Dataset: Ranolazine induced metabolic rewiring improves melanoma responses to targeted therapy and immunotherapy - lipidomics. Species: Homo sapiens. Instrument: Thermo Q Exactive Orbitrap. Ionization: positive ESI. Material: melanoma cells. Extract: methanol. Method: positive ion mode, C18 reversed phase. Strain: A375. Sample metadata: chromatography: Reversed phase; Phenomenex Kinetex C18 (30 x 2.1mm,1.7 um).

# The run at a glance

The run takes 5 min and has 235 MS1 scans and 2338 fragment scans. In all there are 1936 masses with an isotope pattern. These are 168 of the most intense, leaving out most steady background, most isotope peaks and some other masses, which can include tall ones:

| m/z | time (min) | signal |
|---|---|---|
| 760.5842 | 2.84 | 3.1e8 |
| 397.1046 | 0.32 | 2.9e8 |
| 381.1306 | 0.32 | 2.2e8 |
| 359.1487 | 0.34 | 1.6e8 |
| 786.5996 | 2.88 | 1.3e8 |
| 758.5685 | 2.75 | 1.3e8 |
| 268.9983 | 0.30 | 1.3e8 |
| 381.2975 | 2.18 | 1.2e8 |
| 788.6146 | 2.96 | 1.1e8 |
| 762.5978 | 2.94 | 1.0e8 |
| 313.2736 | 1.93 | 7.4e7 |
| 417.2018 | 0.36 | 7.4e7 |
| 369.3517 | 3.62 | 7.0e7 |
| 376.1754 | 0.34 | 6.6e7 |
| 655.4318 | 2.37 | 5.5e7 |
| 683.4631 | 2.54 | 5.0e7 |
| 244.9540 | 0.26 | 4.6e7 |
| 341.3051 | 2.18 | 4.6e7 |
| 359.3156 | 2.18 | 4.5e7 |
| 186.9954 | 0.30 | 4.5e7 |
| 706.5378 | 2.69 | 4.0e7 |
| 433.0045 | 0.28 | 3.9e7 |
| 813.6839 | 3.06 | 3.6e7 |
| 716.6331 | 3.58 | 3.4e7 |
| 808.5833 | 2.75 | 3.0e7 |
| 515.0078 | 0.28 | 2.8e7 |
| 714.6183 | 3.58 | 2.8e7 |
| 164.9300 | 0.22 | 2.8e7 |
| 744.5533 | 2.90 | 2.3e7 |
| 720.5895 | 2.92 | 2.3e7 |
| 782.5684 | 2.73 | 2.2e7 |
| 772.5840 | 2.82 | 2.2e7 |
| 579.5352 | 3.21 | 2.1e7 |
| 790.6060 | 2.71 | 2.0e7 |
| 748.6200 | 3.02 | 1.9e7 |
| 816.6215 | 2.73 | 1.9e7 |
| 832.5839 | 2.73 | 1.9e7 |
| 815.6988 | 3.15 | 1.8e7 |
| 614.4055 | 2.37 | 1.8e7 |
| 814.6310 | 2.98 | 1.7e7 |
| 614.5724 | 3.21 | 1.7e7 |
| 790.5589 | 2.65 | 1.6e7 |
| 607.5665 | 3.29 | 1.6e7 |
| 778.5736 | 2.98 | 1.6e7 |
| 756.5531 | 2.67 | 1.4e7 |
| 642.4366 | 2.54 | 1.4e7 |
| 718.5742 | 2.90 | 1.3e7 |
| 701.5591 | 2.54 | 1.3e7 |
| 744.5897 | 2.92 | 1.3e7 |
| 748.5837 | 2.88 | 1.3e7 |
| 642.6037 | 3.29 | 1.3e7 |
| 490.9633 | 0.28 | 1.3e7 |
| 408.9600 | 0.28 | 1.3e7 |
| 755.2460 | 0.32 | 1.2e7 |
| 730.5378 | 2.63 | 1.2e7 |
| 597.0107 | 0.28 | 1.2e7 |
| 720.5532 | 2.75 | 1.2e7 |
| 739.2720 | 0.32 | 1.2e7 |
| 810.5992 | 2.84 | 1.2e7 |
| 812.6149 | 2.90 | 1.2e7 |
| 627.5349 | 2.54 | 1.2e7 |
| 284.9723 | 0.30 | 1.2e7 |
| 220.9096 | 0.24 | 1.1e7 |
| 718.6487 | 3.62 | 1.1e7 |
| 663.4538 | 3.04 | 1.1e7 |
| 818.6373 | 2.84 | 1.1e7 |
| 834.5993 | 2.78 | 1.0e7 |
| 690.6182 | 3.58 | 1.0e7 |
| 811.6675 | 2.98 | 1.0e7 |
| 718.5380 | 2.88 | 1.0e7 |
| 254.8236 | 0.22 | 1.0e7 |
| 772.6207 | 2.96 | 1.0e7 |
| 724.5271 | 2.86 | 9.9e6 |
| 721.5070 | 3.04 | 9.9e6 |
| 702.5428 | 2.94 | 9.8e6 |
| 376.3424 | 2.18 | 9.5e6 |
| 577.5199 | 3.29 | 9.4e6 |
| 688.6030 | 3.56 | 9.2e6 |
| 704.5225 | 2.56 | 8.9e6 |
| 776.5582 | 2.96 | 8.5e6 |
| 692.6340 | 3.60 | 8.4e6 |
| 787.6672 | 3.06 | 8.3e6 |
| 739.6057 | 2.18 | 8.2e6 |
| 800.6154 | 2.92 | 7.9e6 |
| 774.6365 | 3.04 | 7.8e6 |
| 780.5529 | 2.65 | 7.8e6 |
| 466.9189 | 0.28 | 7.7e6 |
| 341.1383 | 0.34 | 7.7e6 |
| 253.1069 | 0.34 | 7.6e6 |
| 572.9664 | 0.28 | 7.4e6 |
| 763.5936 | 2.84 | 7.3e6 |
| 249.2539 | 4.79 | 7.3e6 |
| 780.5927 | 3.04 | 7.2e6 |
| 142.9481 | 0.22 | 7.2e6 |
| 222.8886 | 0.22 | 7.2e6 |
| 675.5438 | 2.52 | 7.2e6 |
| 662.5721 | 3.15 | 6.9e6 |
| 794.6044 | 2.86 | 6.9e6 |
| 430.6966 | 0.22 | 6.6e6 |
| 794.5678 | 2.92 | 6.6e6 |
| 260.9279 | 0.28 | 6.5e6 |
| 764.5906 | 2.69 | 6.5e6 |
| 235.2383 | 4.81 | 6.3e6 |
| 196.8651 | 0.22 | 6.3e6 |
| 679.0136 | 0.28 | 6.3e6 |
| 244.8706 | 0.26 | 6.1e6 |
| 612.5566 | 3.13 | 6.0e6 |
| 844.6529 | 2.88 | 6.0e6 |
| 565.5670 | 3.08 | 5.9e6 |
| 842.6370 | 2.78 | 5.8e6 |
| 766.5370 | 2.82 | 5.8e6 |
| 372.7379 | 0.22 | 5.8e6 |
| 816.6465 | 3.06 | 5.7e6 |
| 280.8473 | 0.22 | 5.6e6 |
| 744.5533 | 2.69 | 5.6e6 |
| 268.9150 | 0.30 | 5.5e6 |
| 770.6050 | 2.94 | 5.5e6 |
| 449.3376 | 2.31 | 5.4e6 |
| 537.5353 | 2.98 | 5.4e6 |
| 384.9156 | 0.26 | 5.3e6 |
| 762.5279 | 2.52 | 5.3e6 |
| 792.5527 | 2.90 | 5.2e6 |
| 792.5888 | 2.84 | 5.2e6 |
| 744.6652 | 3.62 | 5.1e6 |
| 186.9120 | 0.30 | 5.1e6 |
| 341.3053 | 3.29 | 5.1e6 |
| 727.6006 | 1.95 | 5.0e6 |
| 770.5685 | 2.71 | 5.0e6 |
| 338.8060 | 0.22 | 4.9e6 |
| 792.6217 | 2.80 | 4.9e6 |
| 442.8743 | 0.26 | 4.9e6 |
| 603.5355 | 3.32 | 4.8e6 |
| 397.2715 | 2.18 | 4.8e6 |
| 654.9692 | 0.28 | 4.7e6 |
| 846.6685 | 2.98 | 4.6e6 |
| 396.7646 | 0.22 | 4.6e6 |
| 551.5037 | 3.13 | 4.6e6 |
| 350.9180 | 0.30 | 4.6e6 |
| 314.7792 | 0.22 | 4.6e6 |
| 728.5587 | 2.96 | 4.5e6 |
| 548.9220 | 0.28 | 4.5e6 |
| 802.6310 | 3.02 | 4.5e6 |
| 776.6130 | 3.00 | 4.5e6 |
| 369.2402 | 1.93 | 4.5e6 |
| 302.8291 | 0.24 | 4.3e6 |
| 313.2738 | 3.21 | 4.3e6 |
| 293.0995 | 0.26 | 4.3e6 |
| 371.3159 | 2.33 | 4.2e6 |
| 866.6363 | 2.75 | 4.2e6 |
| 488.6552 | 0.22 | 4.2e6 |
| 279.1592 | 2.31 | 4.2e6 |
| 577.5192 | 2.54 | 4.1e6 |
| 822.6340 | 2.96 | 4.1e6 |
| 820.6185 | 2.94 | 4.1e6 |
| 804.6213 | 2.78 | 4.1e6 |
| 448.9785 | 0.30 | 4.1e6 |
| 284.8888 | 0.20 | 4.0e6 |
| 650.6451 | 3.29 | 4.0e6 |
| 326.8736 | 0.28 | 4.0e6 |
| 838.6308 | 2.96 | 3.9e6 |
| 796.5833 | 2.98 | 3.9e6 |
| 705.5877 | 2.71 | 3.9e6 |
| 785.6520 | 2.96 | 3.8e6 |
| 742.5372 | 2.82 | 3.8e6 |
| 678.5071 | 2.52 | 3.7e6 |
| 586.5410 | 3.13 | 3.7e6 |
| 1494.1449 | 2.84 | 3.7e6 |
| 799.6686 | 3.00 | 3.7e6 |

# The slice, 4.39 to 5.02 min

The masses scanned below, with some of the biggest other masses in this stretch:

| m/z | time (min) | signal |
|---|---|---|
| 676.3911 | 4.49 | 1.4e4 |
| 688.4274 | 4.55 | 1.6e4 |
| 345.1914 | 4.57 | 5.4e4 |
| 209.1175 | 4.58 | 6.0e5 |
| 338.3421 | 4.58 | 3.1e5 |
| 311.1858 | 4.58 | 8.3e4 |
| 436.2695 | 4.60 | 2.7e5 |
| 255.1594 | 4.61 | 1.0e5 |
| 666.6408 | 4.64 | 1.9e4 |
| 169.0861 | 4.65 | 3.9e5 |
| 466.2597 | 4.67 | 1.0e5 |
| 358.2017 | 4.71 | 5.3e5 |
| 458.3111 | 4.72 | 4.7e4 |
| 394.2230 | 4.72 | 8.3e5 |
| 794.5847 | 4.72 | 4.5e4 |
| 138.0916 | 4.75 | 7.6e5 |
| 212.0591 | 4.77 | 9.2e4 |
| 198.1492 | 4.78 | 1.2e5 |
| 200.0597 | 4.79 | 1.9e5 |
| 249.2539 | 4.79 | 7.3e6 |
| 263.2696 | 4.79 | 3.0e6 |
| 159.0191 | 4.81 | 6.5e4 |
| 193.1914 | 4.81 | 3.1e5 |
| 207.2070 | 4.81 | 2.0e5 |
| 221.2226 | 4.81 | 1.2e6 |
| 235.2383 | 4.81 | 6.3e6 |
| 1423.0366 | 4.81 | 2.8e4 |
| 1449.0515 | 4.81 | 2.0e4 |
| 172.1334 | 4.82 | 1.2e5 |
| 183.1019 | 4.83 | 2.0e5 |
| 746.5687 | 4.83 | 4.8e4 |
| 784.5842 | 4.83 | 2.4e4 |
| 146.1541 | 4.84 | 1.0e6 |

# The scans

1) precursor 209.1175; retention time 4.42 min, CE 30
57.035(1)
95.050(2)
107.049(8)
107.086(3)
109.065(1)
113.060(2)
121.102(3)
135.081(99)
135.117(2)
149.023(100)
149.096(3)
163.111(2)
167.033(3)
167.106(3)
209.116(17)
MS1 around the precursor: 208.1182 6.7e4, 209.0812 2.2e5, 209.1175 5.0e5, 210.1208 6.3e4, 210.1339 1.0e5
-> Composition C12H17O3+; not identified further. May be an in-source fragment.

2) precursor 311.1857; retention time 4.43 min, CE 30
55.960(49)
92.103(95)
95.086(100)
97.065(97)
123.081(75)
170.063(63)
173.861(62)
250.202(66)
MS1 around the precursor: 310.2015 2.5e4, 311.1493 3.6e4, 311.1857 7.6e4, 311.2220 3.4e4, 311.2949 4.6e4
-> Best ion formula, uncertain: C17H27O5+. A better scan would help confirm this. Much of the strong signal is not assigned to this ion. The spectrum may be mixed.

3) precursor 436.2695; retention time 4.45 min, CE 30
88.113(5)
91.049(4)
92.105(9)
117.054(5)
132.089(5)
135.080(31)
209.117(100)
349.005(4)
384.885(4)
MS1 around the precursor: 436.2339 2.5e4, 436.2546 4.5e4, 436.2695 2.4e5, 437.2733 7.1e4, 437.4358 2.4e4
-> Likely CC(C)OCC(O)COc1ccc(C(C)(C)c2ccc(OCC(O)CO)cc2)cc1 (C24H34O6, [M+NH4]+). (p = 0.77). Likely class: Benzene and substituted derivatives.
Peak formulas, by exact mass:
- 209.117 C12H17O3+
- 135.080 C9H11O+
- 117.054 C5H9O3+
Structure candidates for C24H34O6 [M+NH4]+, most likely first:
- CC(C)OCC(O)COc1ccc(C(C)(C)c2ccc(OCC(O)CO)cc2)cc1 (77%)
- none of these (23%)

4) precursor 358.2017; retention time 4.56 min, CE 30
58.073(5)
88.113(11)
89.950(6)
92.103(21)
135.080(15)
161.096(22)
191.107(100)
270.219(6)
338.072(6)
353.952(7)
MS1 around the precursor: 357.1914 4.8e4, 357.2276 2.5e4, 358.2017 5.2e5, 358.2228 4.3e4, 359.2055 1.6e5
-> C21H24O4, seen as [M+NH4]+; assigned to Bisphenol A diglycidyl ether, CC(C)(c1ccc(OCC2CO2)cc1)c1ccc(OCC2CO2)cc1. (p = 0.93). Likely class: Benzene and substituted derivatives.
Peak formulas, by exact mass:
- 191.107 C12H15O2+ (*C(C)(C)c1ccc(OCC2CO2)cc1)
- 161.096 C11H13O+
- 135.080 C9H11O+
Structure candidates for C21H24O4 [M+NH4]+, most likely first:
- Bisphenol A diglycidyl ether, CC(C)(c1ccc(OCC2CO2)cc1)c1ccc(OCC2CO2)cc1 (93%)
- none of these (7%)

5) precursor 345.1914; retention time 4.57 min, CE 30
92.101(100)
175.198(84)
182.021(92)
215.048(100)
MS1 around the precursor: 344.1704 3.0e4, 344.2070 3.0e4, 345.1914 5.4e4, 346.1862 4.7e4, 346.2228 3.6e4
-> Best ion formula, uncertain: C17H29O7+. This ion alone may not settle the call. Much of the strong signal is not assigned to this ion.

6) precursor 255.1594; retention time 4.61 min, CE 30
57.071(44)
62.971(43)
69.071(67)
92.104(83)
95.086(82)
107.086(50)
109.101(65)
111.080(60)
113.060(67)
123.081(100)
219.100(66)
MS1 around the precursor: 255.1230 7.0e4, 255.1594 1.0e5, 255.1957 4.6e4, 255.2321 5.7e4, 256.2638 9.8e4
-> Composition C14H23O4+; not identified further. A better scan would help confirm this. (p = 0.92) The spectrum may be mixed.
Peak formulas, by exact mass:
- 123.081 C8H11O+
- 113.060 C6H9O2+
- 111.080 C7H11O+
- 109.101 C8H13+
- 107.086 C8H11+
- 95.086 C7H11+
- 69.071 C5H9+
- 57.071 C4H9+
Structure candidates for C14H22O4 [M+H]+, most likely first:
- CCC1(C(C)C)OC(=O)C(=C(C)OC(C)=O)C1C (8%)
- 10-acetyloxy-4,8-dimethyldeca-3,8-dienoic acid, CC(=O)OCC=C(C)CCCC(C)=CCC(=O)O (3%)
- CC(=O)OC1(C)CCC(C2(C)CCC(=O)O2)C1C (in silico) (3%)
- none of these (86%)

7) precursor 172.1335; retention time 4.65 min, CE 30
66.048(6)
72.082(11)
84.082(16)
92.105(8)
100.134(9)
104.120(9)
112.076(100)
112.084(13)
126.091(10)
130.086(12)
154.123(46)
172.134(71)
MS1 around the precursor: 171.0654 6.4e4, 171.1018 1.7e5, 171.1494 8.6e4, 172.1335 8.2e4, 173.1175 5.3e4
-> Likely formula C9H17NO2 ([M+H]+, ion C9H18NO2+). (p = 0.92).
Peak formulas, by exact mass:
- 172.134 C9H18NO2+ (precursor)
- 154.123 C9H16NO+ (H2O lost)
- 130.086 C6H12NO2+ (C3H6 lost)
- 126.091 C7H12NO+ (C2H6O lost)
- 112.076 C6H10NO+ (C3H8O lost)
- 84.082 C5H10N+ (C4H8O2 lost)
- 72.082 C4H10N+

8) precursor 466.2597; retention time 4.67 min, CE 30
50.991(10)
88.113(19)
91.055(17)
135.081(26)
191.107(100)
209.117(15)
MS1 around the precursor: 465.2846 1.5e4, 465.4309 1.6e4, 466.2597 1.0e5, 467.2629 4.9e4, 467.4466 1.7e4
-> Likely formula C28H32O5 ([M+NH4]+, ion C28H36NO5+). (p = 0.92). Likely class: Benzene and substituted derivatives.
Peak formulas, by exact mass:
- 191.107 C12H15O2+
- 135.081 C9H11O+
- 91.055 C7H7+
Structure candidates for C28H32O5 [M+NH4]+, most likely first:
- CC(C)(c1ccc(OCC(O)COCc2ccccc2)cc1)c1ccc(OCC2CO2)cc1 (in silico) (19%)
- none of these (81%)

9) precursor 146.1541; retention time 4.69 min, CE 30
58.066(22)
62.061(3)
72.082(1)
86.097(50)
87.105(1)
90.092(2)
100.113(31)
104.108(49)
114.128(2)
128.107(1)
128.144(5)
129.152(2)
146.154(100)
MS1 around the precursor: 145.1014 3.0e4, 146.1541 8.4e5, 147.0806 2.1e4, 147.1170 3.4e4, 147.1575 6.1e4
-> Likely formula C8H19NO ([M+H]+, ion C8H20NO+). (p = 0.90). Likely class: Organonitrogen compounds.
Peak formulas, by exact mass:
- 146.154 C8H20NO+ (precursor)
- 128.144 C8H18N+ (H2O lost)
- 114.128 C7H16N+ (CH4O lost)
- 104.108 C5H14NO+ (C3H6 lost)
- 100.113 C6H14N+ (C2H6O lost)
- 86.097 C5H12N+ (C3H8O lost)
- 62.061 C2H8NO+ (C6H12 lost)
- 58.066 C3H8N+ (C5H12O lost)
Structure candidates for C8H19NO [M+H]+, most likely first:
- N-ethyl-N-propylpropan-1-amine oxide, CCC[N+]([O-])(CC)CCC (31%)
- CCCC[N+](C)([O-])CCC (in silico) (6%)
- none of these (63%)

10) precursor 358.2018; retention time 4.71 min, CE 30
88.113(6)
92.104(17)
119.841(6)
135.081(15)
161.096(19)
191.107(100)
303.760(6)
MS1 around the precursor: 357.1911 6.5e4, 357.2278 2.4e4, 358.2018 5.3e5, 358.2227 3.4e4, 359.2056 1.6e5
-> C21H24O4, seen as [M+NH4]+; assigned to Bisphenol A diglycidyl ether, CC(C)(c1ccc(OCC2CO2)cc1)c1ccc(OCC2CO2)cc1. (p = 0.94). Likely class: Benzene and substituted derivatives.
Peak formulas, by exact mass:
- 191.107 C12H15O2+ (*C(C)(C)c1ccc(OCC2CO2)cc1)
- 161.096 C11H13O+
- 135.081 C9H11O+
Structure candidates for C21H24O4 [M+NH4]+, most likely first:
- Bisphenol A diglycidyl ether, CC(C)(c1ccc(OCC2CO2)cc1)c1ccc(OCC2CO2)cc1 (94%)
- none of these (6%)

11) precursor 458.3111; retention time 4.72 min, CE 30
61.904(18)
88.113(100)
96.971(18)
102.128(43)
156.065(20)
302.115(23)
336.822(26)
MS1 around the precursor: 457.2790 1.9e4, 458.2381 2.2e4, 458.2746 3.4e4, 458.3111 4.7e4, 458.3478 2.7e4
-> Small ions: 102.128 C6H16N+, 88.113 C5H14N+. Formula candidates: C24H44NO7+ 0.39. The spectrum may be mixed.

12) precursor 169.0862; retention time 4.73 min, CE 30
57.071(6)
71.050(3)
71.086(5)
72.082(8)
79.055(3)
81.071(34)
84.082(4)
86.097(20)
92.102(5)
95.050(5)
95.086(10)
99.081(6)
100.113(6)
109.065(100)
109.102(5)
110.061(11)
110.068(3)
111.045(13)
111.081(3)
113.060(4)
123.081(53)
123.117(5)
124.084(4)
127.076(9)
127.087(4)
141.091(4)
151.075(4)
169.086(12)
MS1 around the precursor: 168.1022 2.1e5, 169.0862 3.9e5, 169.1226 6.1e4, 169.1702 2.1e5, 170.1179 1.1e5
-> Formula only (level 4): ion C9H13O3+; adduct uncertain.
Peak formulas, by exact mass:
- 169.086 C9H13O3+ (precursor)
- 141.091 C8H13O2+ (CO lost)
- 127.076 C7H11O2+ (C2H2O lost)
- 123.081 C8H11O+ (CH2O2 lost)
- 111.045 C6H7O2+ (C3H6O lost)
- 109.065 C7H9O+ (C2H4O2 lost)
- 99.081 C6H11O+ (C3H2O2 lost)
- 95.086 C7H11+ (C2H2O3 lost)
- 95.050 C6H7O+ (C3H6O2 lost)
- 81.071 C6H9+ (C3H4O3 lost)
- 71.086 C5H11+ (C4H2O3 lost)
- 57.071 C4H9+

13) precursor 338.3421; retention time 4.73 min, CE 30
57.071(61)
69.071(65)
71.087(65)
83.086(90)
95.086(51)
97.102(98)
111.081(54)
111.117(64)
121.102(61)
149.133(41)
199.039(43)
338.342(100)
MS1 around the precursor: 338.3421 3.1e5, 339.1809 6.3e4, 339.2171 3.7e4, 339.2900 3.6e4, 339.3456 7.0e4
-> Tentative: FA 22:1 amide (C22H43NO, [M+H]+). Class: fatty acid amide.
Peak formulas, by exact mass:
- 338.342 C22H44NO+ (precursor)
- 149.133 C11H17+
- 121.102 C9H13+
- 111.117 C8H15+
- 111.081 C7H11O+
- 97.102 C7H13+
- 95.086 C7H11+
- 83.086 C6H11+
- 71.087 C5H11+
- 69.071 C5H9+
- 57.071 C4H9+

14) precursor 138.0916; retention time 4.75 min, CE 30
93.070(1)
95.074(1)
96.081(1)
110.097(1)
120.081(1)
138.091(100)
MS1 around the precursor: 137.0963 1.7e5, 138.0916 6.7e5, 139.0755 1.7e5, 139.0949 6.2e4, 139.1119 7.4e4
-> Composition C8H12NO+; not identified further. (p = 1.00).
Peak formulas, by exact mass:
- 138.091 C8H12NO+ (precursor)
- 120.081 C8H10N+ (H2O lost)
- 110.097 C7H12N+ (CO lost)
- 96.081 C6H10N+ (C2H2O lost)
- 93.070 C7H9+ (CH3NO lost)

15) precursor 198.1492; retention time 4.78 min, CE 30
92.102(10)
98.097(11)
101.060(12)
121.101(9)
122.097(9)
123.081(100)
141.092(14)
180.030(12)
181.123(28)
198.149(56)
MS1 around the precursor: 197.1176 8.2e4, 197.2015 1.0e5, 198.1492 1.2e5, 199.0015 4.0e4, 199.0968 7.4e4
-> Composition C11H20NO2+; not identified further. (p = 1.00).
Peak formulas, by exact mass:
- 198.149 C11H20NO2+ (precursor)
- 181.123 C11H17O2+ (NH3 lost)
- 141.092 C8H13O2+ (C3H7N lost)
- 123.081 C8H11O+ (C3H9NO lost)
- 122.097 C8H12N+ (C3H8O2 lost)
- 121.101 C9H13+ (C2H7NO2 lost)
- 101.060 C5H9O2+ (C6H11N lost)
- 98.097 C6H12N+

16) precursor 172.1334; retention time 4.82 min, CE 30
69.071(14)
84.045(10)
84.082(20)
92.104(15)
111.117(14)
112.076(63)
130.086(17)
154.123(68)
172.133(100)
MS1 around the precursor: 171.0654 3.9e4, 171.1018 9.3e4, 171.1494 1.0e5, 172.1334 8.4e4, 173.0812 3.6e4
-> Likely formula C9H17NO2 ([M+H]+, ion C9H18NO2+). (p = 0.93).
Peak formulas, by exact mass:
- 172.133 C9H18NO2+ (precursor)
- 154.123 C9H16NO+ (H2O lost)
- 130.086 C6H12NO2+ (C3H6 lost)
- 112.076 C6H10NO+ (C3H8O lost)
- 111.117 C8H15+ (CH3NO2 lost)
- 84.082 C5H10N+ (C4H8O2 lost)
- 84.045 C4H6NO+ (C5H12O lost)
- 69.071 C5H9+

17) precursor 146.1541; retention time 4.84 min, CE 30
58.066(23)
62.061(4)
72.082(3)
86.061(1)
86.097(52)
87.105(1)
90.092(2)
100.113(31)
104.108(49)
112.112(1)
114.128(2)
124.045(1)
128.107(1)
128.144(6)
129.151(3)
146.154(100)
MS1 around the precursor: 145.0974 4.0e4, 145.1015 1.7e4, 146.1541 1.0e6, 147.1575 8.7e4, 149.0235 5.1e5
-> Composition C8H20NO+; not identified further. (p = 1.00). Likely class: Organonitrogen compounds.
Peak formulas, by exact mass:
- 146.154 C8H20NO+ (precursor)
- 128.144 C8H18N+ (H2O lost)
- 104.108 C5H14NO+ (C3H6 lost)
- 100.113 C6H14N+ (C2H6O lost)
- 90.092 C4H12NO+ (C4H8 lost)
- 86.097 C5H12N+ (C3H8O lost)
- 72.082 C4H10N+ (C4H10O lost)
- 62.061 C2H8NO+ (C6H12 lost)
- 58.066 C3H8N+ (C5H12O lost)

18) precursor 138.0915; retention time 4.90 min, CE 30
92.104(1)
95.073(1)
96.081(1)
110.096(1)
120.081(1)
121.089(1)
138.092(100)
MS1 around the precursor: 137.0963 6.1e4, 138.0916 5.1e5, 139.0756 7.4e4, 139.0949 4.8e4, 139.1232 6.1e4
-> Composition C8H12NO+; not identified further. (p = 0.99).
Peak formulas, by exact mass:
- 138.092 C8H12NO+ (precursor)
- 121.089 C8H11N+•
- 120.081 C8H10N+ (H2O lost)
- 110.096 C7H12N+ (CO lost)
- 96.081 C6H10N+ (C2H2O lost)

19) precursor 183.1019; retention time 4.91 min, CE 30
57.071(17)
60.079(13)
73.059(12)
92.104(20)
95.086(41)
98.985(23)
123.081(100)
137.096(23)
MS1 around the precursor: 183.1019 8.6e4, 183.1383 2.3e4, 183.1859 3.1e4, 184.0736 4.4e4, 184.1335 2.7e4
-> Composition C10H15O3+; not identified further. (p = 0.98).
Peak formulas, by exact mass:
- 137.096 C9H13O+ (CH2O2 lost)
- 123.081 C8H11O+ (C2H4O2 lost)
- 95.086 C7H11+ (C3H4O3 lost)
- 57.071 C4H9+
Structure candidates for C10H14O3 [M+H]+, most likely first:
- methyl 2,6-dimethyl-4-oxocyclohex-2-ene-1-carboxylate, COC(=O)C1C(C)=CC(=O)CC1C (17%)
- methyl 2-(3,4-dimethyl-2-oxocyclopent-3-en-1-yl)acetate, COC(=O)CC1CC(C)=C(C)C1=O (7%)
- methyl 2-oxo-3-[(Z)-prop-1-enyl]cyclopentane-1-carboxylate, CC=CC1CCC(C(=O)OC)C1=O (5%)
- none of these (71%)

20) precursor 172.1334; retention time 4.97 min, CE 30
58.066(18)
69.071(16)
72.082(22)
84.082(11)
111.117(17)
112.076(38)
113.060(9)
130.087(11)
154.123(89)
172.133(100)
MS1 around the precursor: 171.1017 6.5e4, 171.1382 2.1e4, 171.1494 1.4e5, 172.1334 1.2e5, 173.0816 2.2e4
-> Composition C9H18NO2+; not identified further. (p = 0.99).
Peak formulas, by exact mass:
- 172.133 C9H18NO2+ (precursor)
- 154.123 C9H16NO+ (H2O lost)
- 130.087 C6H12NO2+ (C3H6 lost)
- 113.060 C6H9O2+ (C3H9N lost)
- 112.076 C6H10NO+ (C3H8O lost)
- 111.117 C8H15+ (CH3NO2 lost)
- 84.082 C5H10N+ (C4H8O2 lost)
- 72.082 C4H10N+
- 69.071 C5H9+
- 58.066 C3H8N+

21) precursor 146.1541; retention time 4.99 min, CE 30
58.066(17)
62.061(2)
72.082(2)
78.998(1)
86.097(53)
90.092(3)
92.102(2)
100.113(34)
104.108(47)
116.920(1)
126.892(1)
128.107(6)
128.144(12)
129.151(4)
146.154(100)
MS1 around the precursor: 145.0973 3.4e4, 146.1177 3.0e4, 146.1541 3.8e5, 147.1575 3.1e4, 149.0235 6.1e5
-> Likely formula C8H19NO ([M+H]+, ion C8H20NO+). (p = 0.90). Likely class: Organonitrogen compounds.
Peak formulas, by exact mass:
- 146.154 C8H20NO+ (precursor)
- 128.144 C8H18N+ (H2O lost)
- 104.108 C5H14NO+ (C3H6 lost)
- 100.113 C6H14N+ (C2H6O lost)
- 90.092 C4H12NO+ (C4H8 lost)
- 86.097 C5H12N+ (C3H8O lost)
- 72.082 C4H10N+ (C4H10O lost)
- 62.061 C2H8NO+ (C6H12 lost)
- 58.066 C3H8N+ (C5H12O lost)
Structure candidates for C8H19NO [M+H]+, most likely first:
- N-ethyl-N-propylpropan-1-amine oxide, CCC[N+]([O-])(CC)CCC (31%)
- CCCC[N+](C)([O-])CCC (in silico) (6%)
- none of these (63%)

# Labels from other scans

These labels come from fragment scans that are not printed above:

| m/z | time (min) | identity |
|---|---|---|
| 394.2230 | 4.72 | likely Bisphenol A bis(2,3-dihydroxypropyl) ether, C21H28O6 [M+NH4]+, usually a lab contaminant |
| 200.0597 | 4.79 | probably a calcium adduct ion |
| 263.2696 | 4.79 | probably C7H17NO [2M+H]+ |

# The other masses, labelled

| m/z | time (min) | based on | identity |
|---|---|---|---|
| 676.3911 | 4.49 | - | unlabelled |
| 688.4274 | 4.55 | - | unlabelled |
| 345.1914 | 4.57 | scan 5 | tentatively C17H29O7+ (the spectrum may be mixed) |
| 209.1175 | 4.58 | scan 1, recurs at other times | probably C12H17O3+ (perhaps background, or a peak's tail) |
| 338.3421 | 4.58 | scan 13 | tentatively FA 22:1 amide or an isomer, C22H43NO [M+H]+, usually a lab contaminant |
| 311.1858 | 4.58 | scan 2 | tentatively C17H27O5+ (the spectrum may be mixed) |
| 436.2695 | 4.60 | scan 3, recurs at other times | likely CC(C)OCC(O)COc1ccc(C(C)(C)c2ccc(OCC(O)CO)cc2)cc1, C24H34O6 [M+NH4]+, usually a lab contaminant (perhaps background, or a peak's tail) |
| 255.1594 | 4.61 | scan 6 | probably C14H23O4+ (the spectrum may be mixed) |
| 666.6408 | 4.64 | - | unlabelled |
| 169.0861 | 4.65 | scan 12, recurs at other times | C9H13O3+ (perhaps background, or a peak's tail) |
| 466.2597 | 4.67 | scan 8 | probably C28H32O5 [M+NH4]+ |
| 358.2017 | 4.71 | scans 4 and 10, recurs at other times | Bisphenol A diglycidyl ether, C21H24O4 [M+NH4]+, usually a lab contaminant (perhaps background, or a peak's tail) |
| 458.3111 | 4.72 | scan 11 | unlabelled |
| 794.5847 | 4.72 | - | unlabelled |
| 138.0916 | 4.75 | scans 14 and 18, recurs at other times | C8H12NO+ (perhaps background, or a peak's tail) |
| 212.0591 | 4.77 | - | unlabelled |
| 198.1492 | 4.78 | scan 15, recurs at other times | C11H20NO2+ (perhaps background, or a peak's tail) |
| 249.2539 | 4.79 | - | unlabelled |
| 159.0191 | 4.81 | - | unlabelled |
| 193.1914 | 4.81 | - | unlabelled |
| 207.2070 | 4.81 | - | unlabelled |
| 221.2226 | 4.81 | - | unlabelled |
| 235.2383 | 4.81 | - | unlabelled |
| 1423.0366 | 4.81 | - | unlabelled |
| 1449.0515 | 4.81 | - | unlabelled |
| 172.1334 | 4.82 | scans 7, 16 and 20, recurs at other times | probably C9H17NO2 [M+H]+ (perhaps background, or a peak's tail) |
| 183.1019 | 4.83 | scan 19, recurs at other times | C10H15O3+ (perhaps background, or a peak's tail) |
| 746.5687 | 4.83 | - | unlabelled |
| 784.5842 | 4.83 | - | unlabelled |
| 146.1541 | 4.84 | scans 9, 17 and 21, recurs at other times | probably C8H19NO [M+H]+ (perhaps background, or a peak's tail) |